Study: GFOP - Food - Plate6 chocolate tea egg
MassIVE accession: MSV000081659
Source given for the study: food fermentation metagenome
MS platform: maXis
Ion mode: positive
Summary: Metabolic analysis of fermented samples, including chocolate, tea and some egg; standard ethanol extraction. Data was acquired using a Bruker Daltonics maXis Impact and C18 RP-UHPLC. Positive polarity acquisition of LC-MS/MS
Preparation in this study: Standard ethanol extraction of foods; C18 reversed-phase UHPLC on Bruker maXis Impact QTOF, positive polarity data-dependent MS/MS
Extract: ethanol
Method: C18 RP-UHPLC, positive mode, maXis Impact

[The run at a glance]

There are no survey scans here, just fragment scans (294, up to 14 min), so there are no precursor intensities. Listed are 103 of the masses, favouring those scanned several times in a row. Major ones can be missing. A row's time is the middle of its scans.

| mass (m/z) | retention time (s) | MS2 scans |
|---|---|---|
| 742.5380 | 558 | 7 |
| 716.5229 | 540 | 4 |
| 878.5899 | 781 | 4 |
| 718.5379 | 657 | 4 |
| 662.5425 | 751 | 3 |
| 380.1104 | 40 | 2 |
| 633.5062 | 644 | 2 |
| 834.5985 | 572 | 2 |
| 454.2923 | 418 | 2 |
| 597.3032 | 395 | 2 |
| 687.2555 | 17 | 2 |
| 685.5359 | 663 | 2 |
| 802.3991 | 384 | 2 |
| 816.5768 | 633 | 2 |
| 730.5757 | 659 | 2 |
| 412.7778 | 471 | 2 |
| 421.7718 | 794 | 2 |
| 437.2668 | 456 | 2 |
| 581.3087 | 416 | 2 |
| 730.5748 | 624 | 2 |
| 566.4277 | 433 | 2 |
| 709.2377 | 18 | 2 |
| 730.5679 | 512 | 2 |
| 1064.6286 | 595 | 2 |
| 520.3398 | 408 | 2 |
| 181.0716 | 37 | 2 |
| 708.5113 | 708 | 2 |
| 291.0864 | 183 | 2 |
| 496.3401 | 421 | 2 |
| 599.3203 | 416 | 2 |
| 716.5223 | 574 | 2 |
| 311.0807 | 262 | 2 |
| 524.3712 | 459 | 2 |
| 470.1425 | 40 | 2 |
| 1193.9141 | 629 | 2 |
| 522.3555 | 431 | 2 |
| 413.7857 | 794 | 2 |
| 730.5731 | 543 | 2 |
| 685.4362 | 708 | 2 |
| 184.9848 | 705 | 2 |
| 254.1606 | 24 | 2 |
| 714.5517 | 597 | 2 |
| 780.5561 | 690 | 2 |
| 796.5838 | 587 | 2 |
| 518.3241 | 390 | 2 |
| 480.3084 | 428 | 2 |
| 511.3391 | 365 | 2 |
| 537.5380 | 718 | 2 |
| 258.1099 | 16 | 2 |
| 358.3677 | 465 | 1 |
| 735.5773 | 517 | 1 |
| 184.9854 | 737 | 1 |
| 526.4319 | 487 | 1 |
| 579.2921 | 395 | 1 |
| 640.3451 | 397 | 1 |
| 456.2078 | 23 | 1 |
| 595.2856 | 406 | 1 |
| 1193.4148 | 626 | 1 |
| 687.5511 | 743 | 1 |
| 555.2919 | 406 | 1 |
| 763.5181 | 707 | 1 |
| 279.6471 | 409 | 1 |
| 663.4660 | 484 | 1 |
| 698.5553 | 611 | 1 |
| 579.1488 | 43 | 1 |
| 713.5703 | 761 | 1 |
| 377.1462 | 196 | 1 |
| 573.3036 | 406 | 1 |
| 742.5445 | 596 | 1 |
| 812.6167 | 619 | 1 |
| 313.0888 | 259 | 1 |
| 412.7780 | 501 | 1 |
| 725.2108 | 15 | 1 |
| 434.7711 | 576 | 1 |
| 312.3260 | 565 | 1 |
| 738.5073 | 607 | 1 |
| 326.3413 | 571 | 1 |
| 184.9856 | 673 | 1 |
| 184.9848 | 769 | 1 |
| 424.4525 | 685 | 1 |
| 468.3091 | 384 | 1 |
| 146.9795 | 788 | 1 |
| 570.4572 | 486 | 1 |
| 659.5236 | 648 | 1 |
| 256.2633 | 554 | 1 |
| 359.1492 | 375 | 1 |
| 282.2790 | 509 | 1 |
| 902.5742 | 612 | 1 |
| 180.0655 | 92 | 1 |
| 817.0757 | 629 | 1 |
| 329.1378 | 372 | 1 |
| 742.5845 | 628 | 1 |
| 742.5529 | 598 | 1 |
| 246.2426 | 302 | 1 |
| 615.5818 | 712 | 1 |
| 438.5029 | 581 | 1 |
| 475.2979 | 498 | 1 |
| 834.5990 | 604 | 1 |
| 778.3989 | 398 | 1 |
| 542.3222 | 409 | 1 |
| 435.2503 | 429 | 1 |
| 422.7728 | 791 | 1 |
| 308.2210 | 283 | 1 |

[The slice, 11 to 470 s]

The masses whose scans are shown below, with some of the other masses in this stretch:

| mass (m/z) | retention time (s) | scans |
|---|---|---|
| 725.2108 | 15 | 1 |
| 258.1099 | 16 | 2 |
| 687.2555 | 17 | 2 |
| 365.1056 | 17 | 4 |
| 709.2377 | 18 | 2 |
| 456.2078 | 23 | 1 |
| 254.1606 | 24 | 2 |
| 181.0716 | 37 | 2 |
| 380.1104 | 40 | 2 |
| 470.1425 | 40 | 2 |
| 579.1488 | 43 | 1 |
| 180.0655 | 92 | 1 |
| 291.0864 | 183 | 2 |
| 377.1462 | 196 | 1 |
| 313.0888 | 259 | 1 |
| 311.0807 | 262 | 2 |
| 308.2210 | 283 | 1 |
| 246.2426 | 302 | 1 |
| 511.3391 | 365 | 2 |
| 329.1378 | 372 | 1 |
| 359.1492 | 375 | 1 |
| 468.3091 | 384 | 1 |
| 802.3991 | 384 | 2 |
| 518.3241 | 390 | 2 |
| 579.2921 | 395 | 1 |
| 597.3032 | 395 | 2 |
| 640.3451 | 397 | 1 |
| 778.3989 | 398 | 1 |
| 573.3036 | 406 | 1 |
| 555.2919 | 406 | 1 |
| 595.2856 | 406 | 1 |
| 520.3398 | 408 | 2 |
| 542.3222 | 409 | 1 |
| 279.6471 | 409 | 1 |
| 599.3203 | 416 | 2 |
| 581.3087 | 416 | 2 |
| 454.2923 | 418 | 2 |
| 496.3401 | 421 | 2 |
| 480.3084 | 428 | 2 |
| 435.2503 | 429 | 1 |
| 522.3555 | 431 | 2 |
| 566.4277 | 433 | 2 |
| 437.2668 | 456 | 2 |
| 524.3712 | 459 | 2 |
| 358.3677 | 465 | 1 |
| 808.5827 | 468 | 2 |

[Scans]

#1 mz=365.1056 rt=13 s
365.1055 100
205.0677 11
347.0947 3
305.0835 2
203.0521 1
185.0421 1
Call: Likely formula C12H22O11 ([M+Na]+, ion C12H22NaO11+). Estimated probability 0.99. Likely class: Fatty Acyls.
Assigned peaks: 185.0421: C6H10NaO5+ | 203.0521: C6H12NaO6+ | 205.0677: C6H14NaO6+ | 305.0835: C10H18NaO9+ | 347.0947: C12H20NaO10+ | 365.1055: precursor

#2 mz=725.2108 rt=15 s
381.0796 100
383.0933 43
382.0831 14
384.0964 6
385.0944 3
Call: Formula candidates: C27H42NaO21+, score 0.11. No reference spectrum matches.

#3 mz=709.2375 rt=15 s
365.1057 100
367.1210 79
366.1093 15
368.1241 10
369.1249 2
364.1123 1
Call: Formula candidates: C33H41O17+, score 0.21. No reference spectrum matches.

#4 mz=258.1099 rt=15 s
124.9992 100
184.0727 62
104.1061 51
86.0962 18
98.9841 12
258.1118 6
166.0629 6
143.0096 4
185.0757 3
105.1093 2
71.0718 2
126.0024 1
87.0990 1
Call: [M+H]+ of Glycero-3-phosphocholine (C8H20NO6P); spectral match. C(OP(=O)([O-])OCC[N+](C)(C)C)C(O)CO Isomers are not excluded.
Assigned peaks: 86.0962: C5H12N+ | 98.9841: H4O4P+ | 104.1061: C5H14NO+ choline | 124.9992: C2H6O4P+ | 166.0629: C5H13NO3P+ (*P(=O)([O-])OCC[N+](C)(C)C) | 184.0727: C5H15NO4P+ phosphocholine head group | 258.1118: precursor

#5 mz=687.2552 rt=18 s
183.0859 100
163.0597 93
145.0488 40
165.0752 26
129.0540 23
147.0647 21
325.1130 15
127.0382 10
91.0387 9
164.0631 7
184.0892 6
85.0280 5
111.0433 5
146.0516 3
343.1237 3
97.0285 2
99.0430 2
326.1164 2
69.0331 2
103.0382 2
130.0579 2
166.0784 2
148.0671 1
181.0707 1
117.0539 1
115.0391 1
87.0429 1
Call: By mass alone: 91.0387 C3H7O3+, 85.0280 C4H5O2+. No formula scored well. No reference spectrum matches.

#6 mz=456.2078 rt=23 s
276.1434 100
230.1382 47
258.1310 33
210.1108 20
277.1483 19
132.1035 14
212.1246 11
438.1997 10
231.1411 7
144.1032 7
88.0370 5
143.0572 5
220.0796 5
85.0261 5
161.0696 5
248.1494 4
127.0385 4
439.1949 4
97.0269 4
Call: Ion formula probably C18H34NO12+. This spectrum alone may not be enough to confirm it. Estimated probability 0.63.
Assigned peaks: 127.0385: C6H7O3+ | 210.1108: C11H16NO3+ | 220.0796: C8H14NO6+ | 230.1382: C11H20NO4+ | 248.1494: C11H22NO5+ | 276.1434: C12H22NO6+

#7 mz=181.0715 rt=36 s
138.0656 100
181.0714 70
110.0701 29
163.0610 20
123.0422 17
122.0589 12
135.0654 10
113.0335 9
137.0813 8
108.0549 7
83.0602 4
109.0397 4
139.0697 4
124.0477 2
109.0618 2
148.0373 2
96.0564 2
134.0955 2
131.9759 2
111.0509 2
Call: Theobromine, C7H8N4O2, [M+H]+, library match (level 2). SMILES n1cn(C)c2c(=O)[nH]c(=O)n(C)c12.
Assigned peaks: 83.0602: C4H7N2+ | 108.0549: C5H6N3+ | 110.0701: C5H8N3+ | 113.0335: C4H5N2O2+ | 135.0654: C6H7N4+ | 137.0813: C6H9N4+ | 138.0656: C6H8N3O+ | 163.0610: C7H7N4O+ | 181.0714: precursor

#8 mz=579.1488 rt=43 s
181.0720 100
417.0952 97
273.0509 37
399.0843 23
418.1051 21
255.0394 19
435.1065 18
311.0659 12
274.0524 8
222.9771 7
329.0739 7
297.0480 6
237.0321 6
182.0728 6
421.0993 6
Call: Precursor loses C6H10O5 to 417.0952, C6H12O6 to 399.0843. No formula scored well. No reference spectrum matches.

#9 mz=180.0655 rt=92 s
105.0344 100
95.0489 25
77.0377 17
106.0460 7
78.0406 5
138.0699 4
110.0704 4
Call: Ion formula probably C9H10NO3+. This spectrum alone may not be enough to confirm it.

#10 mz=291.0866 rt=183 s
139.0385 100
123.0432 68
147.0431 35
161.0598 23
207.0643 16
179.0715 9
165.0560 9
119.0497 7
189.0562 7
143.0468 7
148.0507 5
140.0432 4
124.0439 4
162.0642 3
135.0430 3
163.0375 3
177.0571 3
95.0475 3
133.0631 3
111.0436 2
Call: C15H14O6, seen as [M+H]+. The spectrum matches epicatechin, Oc1cc(O)c2c(c1)OC(c1ccc(O)c(O)c1)C(O)C2 (MSI level 2). The spectrum does not separate it from 3`,4,4`,5,7-Pentahydroxyflavan (Oc1cc(O)c2c(c1)OC(c1ccc(O)c(O)c1)CC2O).
Assigned peaks: 111.0436: C6H7O2+ | 123.0432: C7H7O2+ | 135.0430: C8H7O2+ | 139.0385: C7H7O3+ | 147.0431: C9H7O2+ | 161.0598: C10H9O2+ | 163.0375: C9H7O3+ | 207.0643: C11H11O4+

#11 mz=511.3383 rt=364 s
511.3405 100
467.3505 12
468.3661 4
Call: Ion formula C30H48NaO5+; adduct and structure open. A better scan would help confirm this.

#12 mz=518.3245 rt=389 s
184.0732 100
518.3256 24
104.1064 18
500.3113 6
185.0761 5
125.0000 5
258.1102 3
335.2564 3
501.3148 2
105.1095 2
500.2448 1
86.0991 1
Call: Fragments are those of a lysophosphatidylcholine. Mass fits LPC 18:3, C26H48NO7P, as [M+H]+.
Assigned peaks: 104.1064: C5H14NO+ | 125.0000: C2H6O4P+ | 184.0732: C5H15NO4P+ | 500.3113: C26H47NO6P+ | 518.3256: precursor

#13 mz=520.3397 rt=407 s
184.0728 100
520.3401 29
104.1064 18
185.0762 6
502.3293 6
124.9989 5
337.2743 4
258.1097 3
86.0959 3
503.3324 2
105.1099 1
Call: LPC 18:2, C26H50NO7P, [M+H]+; lysophosphatidylcholine by its class-specific fragments. The chain is known only by its carbons and double bonds.
Assigned peaks: 104.1064: C5H14NO+ | 124.9989: C2H6O4P+ | 184.0728: C5H15NO4P+ | 502.3293: C26H49NO6P+ | 520.3401: precursor

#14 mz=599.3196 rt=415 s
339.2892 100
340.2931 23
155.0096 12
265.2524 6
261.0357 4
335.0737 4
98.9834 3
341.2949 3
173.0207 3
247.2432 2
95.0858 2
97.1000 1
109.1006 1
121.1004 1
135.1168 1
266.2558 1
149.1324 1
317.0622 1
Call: Likely formula C27H51O12P ([M+H]+, ion C27H52O12P+). Estimated probability 0.99.
Assigned peaks: 155.0096: C3H8O5P+ | 265.2524: C18H33O+ | 339.2892: C21H39O3+

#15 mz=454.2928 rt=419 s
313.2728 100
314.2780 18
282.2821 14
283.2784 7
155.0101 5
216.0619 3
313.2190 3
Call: [M+H]+ of LPE 16:0, C21H44NO7P (rule-based lipid annotation). Branching and the place of the chain on the backbone are not determined.
Assigned peaks: 155.0101: C3H8O5P+ | 313.2728: C19H37O3+

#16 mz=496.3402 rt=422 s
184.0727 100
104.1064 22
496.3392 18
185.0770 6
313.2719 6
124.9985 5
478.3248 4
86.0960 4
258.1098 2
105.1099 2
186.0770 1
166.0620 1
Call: LPC 16:0, C24H50NO7P, [M+H]+; lysophosphatidylcholine by its class-specific fragments. Branching and the place of the chain on the backbone are not determined.
Assigned peaks: 104.1064: C5H14NO+ | 124.9985: C2H6O4P+ | 184.0727: C5H15NO4P+ | 313.2719: C19H37O3+ | 496.3392: precursor

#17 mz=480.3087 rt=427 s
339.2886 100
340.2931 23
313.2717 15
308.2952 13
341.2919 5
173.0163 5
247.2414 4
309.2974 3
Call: Lipid: LPE 18:1 (C23H46NO7P, [M+H]+). The chain is known only by its carbons and double bonds.
Assigned peaks: 308.2952: C20H38NO+ | 313.2717: C19H37O3+ | 339.2886: C21H39O3+

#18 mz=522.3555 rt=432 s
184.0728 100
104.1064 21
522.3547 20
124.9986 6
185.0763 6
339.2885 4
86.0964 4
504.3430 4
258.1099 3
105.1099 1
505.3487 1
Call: lysophosphatidylcholine; LPC 18:1; C26H52NO7P; [M+H]+. Double-bond position and branching are not determined.
Assigned peaks: 86.0964: C5H12N+ | 104.1064: C5H14NO+ | 124.9986: C2H6O4P+ | 184.0728: C5H15NO4P+ | 339.2885: C21H39O3+ | 522.3547: precursor

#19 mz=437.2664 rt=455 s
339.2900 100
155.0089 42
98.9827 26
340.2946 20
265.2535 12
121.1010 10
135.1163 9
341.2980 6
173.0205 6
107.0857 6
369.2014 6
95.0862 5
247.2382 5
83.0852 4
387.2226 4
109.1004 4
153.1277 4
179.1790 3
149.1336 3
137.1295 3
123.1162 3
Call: Likely formula C21H41O7P ([M+H]+, ion C21H42O7P+). Estimated probability 0.99.
Assigned peaks: 83.0852: C6H11+ | 107.0857: C8H11+ | 121.1010: C9H13+ | 135.1163: C10H15+ | 155.0089: C3H8O5P+ | 173.0205: C3H10O6P+ | 339.2900: C21H39O3+ | 369.2014: C16H34O7P+

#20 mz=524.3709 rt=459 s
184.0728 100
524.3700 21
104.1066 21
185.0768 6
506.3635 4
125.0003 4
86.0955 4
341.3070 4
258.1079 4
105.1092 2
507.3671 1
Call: lysophosphatidylcholine; LPC 18:0; C26H54NO7P; [M+H]+.
Assigned peaks: 104.1066: C5H14NO+ | 125.0003: C2H6O4P+ | 184.0728: C5H15NO4P+ | 524.3700: precursor

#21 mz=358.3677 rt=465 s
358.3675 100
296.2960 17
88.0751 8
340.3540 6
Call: Ion formula probably C22H48NO2+.

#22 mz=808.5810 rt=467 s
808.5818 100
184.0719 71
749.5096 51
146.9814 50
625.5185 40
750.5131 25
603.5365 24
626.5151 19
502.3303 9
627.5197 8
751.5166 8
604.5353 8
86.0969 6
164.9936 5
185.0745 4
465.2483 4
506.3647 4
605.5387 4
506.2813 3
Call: Level 4: C44H84NO8P | [M+Na]+.
Assigned peaks: 86.0969: C5H12N+ | 146.9814: C2H5NaO4P+ | 506.2813: C22H46NNaO8P+ | 603.5365: C42H69NO+• | 625.5185: C41H69O4+ | 749.5096: C41H75NaO8P+ | 808.5818: precursor

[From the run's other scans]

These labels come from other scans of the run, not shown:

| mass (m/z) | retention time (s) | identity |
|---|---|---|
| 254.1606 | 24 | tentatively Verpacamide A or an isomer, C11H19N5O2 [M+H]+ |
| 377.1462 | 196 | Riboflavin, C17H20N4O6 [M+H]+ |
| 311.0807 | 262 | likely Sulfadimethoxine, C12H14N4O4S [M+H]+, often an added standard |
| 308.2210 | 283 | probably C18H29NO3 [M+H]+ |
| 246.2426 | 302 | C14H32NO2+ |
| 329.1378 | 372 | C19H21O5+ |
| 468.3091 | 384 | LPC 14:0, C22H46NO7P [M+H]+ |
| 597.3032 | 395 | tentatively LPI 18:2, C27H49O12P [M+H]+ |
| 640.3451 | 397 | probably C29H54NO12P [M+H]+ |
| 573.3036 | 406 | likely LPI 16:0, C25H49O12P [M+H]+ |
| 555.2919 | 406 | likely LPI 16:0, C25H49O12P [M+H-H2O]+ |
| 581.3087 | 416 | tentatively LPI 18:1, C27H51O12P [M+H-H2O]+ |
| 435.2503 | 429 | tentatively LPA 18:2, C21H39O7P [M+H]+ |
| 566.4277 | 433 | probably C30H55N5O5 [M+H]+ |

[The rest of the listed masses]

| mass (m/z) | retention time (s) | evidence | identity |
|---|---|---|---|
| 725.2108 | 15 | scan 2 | not assigned |
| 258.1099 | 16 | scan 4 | putatively Glycero-3-phosphocholine, C8H20NO6P [M+H]+ |
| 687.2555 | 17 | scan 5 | not assigned |
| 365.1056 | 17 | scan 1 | probably C12H22O11 [M+Na]+ |
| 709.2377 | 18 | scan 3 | not assigned |
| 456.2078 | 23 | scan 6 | tentatively C18H34NO12+ |
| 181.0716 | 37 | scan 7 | putatively Theobromine, C7H8N4O2 [M+H]+ |
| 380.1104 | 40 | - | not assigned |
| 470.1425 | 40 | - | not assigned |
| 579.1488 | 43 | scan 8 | not assigned |
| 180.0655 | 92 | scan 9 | tentatively C9H10NO3+ |
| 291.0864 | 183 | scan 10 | putatively epicatechin or an isomer, C15H14O6 [M+H]+ |
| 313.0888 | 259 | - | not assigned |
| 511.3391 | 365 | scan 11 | probably C30H48NaO5+ |
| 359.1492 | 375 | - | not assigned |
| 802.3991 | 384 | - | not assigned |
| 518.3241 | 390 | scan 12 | LPC 18:3, C26H48NO7P [M+H]+ |
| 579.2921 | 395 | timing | probably [M+H-H2O]+ of the molecule that gives 597.3032 (tentatively LPI 18:2) |
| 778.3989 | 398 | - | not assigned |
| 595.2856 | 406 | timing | probably [M+Na]+ of the molecule that gives 573.3036 (likely LPI 16:0) |
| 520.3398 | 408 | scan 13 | LPC 18:2, C26H50NO7P [M+H]+ |
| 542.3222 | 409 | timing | probably [M+Na]+ of the molecule that gives 520.3398 (LPC 18:2) |
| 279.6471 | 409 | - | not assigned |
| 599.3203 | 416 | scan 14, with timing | probably [M+H]+ of the molecule that gives 581.3087 (tentatively LPI 18:1) |
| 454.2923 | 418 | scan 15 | LPE 16:0, C21H44NO7P [M+H]+ |
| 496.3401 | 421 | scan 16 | LPC 16:0, C24H50NO7P [M+H]+ |
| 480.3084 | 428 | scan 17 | LPE 18:1, C23H46NO7P [M+H]+ |
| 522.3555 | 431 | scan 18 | LPC 18:1, C26H52NO7P [M+H]+ |
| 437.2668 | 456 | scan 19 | probably C21H41O7P [M+H]+ |
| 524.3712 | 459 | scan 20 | LPC 18:0, C26H54NO7P [M+H]+ |
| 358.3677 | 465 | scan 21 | tentatively C22H48NO2+ |
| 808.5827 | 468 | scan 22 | probably C44H84NO8P [M+Na]+ |

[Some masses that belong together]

- At 395 s, 2 masses probably come from one molecule, tentatively LPI 18:2 (C27H49O12P): 597.3032 [M+H]+ and 579.2921 [M+H-H2O]+.
- At 406 s, 2 masses probably come from one molecule, likely LPI 16:0 (C25H49O12P): 573.3036 [M+H]+ and 595.2856 [M+Na]+.
- At 408 s, 2 masses probably come from one molecule, LPC 18:2 (C26H50NO7P): 520.3398 [M+H]+ and 542.3222 [M+Na]+.
- At 416 s, 2 masses probably come from one molecule, tentatively LPI 18:1 (C27H51O12P): 581.3087 [M+H-H2O]+ and 599.3203 [M+H]+.